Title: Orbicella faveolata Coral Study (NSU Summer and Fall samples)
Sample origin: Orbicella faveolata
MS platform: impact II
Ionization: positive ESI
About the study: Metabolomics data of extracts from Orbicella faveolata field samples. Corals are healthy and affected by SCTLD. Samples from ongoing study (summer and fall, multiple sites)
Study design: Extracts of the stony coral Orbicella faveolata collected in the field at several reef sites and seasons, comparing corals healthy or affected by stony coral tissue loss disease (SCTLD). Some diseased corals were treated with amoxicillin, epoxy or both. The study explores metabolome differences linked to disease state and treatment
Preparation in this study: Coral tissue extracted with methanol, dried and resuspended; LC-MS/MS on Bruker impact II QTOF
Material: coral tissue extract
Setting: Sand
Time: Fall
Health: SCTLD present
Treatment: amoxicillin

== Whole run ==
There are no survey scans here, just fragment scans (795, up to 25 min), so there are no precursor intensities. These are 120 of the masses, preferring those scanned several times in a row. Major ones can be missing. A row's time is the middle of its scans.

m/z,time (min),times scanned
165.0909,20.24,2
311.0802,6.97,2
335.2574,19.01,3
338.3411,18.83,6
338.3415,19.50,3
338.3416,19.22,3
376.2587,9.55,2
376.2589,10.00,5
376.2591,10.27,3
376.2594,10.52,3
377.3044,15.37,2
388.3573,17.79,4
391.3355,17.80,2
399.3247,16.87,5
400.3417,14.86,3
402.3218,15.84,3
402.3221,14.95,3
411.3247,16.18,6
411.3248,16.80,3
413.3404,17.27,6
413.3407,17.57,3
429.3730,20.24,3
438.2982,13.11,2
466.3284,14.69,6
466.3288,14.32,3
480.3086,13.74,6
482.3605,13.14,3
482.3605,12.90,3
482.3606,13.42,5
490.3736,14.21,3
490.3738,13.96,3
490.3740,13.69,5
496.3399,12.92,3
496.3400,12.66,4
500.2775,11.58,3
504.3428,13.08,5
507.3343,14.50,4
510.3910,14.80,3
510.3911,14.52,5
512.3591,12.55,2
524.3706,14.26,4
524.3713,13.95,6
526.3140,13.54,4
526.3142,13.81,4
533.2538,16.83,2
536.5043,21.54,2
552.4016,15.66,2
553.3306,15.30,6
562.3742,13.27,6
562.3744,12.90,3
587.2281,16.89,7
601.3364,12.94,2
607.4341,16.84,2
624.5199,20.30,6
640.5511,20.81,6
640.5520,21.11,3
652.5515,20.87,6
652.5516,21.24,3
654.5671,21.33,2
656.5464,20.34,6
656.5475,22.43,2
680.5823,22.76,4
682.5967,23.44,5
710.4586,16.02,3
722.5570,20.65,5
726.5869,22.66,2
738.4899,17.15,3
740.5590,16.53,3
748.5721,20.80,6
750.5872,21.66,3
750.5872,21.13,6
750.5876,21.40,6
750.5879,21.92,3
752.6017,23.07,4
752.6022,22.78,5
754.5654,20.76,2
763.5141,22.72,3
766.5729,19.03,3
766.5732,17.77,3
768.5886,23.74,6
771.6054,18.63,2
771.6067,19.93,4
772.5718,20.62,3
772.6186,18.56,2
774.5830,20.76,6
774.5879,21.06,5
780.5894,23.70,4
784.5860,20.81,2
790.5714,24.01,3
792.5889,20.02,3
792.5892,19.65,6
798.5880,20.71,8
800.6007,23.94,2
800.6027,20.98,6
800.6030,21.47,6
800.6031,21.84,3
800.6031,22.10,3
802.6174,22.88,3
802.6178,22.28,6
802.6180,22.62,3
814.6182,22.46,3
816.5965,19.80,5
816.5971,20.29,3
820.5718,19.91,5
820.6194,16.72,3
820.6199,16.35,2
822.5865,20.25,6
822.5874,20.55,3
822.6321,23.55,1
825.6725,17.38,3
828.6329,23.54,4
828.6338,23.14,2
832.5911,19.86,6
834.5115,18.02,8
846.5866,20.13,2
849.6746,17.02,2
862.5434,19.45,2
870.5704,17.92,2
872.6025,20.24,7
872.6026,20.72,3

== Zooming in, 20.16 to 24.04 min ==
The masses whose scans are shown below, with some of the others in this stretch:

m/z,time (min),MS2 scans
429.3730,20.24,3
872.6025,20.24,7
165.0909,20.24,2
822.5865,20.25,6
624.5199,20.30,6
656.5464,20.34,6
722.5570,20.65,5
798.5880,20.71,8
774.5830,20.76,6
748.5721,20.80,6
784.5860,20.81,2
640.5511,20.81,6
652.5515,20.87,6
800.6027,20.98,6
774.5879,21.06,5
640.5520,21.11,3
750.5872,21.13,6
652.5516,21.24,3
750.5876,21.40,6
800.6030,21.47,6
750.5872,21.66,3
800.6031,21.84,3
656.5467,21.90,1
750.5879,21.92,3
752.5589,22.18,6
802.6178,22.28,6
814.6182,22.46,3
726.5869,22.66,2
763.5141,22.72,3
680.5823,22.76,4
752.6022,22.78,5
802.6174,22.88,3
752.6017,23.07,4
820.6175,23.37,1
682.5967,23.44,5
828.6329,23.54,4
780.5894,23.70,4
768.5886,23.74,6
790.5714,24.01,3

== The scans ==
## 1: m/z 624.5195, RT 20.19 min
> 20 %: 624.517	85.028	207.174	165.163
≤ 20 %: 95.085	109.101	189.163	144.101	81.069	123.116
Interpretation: Precursor ion composition C37H70NO6+; no structure assigned.

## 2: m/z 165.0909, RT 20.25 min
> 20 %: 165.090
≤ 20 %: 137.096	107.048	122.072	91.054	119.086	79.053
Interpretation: Ion formula C10H13O2+; adduct and structure open. Possibly formed in the source. (p = 1.00)

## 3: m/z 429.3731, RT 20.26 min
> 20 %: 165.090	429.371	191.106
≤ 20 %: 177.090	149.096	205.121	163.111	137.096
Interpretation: Ion formula C29H49O2+; adduct and structure open. (p = 0.99) Likely class: Prenol lipids.

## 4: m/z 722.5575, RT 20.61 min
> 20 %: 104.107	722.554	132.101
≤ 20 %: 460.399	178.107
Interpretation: Likely formula C42H75NO8 ([M+H]+, ion C42H76NO8+). (p = 0.82) Likely class: Glycerolipids.

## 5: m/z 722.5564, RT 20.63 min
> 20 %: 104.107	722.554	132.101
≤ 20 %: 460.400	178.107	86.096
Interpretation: Likely formula C42H75NO8 ([M+H]+, ion C42H76NO8+). (p = 0.97) Likely class: Glycerolipids.

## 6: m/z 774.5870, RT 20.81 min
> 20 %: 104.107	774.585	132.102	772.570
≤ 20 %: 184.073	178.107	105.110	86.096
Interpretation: Best ion formula, uncertain: C46H80NO8+.

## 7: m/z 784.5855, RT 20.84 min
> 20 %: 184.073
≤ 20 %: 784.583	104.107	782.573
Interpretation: Likely formula C44H82NO8P ([M+H]+, ion C44H83NO8P+). (p = 0.93) Likely class: Glycerophospholipids.

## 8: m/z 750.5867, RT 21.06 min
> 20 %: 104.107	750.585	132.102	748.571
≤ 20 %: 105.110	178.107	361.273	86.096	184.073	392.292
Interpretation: Likely formula C44H79NO8 ([M+H]+, ion C44H80NO8+). (p = 0.85) Likely class: Glycerolipids.

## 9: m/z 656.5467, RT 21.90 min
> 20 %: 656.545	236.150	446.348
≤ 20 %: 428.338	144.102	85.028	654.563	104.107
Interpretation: DGTS 28:0, C38H73NO7, [M+H]+; DGTS or DGTA betaine lipid by its class-specific fragments. Only the total of carbons and double bonds is known.

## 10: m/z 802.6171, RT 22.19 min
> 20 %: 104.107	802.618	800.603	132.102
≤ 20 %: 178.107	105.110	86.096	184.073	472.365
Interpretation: Likely formula C48H83NO8 ([M+H]+, ion C48H84NO8+). (p = 0.96) Likely class: Glycerolipids.

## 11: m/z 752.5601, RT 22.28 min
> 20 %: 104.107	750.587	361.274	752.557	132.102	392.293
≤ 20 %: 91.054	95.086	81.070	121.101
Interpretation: Likely formula C43H78NO7P ([M+H]+, ion C43H79NO7P+). (p = 0.97) Likely class: Glycerophospholipids.

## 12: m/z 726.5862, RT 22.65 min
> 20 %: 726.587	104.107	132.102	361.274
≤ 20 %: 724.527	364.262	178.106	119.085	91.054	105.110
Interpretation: Likely formula C42H79NO8 ([M+H]+, ion C42H80NO8+). (p = 0.97) Likely class: Glycerolipids.

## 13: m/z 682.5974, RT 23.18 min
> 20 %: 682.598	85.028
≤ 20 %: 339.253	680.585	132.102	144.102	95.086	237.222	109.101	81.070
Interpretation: The ion is best explained as C41H80NO6+.

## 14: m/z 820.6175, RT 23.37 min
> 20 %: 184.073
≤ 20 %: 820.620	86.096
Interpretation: Likely formula C48H86NO7P ([M+H]+, ion C48H87NO7P+). (p = 0.91) Likely class: Glycerophospholipids.

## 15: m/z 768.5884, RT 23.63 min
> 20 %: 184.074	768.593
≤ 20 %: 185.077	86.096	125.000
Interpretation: ether phosphatidylcholine; PC O-36:4; C44H82NO7P; [M+H]+.

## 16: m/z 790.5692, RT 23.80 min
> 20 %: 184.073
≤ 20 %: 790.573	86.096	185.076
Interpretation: Lipid PC O-38:7 (C46H80NO7P, [M+H]+); chains and positions are not fixed. (p = 0.90)

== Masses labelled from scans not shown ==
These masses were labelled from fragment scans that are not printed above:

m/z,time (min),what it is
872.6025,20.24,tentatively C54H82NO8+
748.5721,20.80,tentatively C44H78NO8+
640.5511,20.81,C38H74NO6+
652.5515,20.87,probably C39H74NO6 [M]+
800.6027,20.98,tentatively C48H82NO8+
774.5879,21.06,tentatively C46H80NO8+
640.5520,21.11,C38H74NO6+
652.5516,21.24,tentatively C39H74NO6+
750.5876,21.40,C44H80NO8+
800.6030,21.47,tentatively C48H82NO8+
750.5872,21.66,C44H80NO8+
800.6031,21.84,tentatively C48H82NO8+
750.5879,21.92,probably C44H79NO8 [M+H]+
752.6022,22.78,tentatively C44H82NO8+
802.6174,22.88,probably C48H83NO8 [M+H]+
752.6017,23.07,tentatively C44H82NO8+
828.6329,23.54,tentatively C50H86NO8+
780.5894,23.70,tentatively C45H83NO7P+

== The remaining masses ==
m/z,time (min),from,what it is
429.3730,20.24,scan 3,C29H49O2+
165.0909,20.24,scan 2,C10H13O2+
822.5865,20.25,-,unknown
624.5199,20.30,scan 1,C37H70NO6+
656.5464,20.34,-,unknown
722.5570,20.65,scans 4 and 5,probably C42H75NO8 [M+H]+
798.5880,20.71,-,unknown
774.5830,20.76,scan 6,tentatively C46H80NO8+
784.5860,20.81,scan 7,probably C44H82NO8P [M+H]+
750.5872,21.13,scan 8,probably C44H79NO8 [M+H]+
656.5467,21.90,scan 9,"DGTS 28:0, C38H73NO7 [M+H]+"
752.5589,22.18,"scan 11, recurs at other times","probably C43H78NO7P [M+H]+ (perhaps background, or a peak's tail)"
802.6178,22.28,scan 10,probably C48H83NO8 [M+H]+
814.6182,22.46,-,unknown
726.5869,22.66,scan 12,probably C42H79NO8 [M+H]+
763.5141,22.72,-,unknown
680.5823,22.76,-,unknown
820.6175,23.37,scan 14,probably C48H86NO7P [M+H]+
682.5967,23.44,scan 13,C41H80NO6+
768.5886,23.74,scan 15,"PC O-36:4, C44H82NO7P [M+H]+"
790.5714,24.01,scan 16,"PC O-38:7, C46H80NO7P [M+H]+"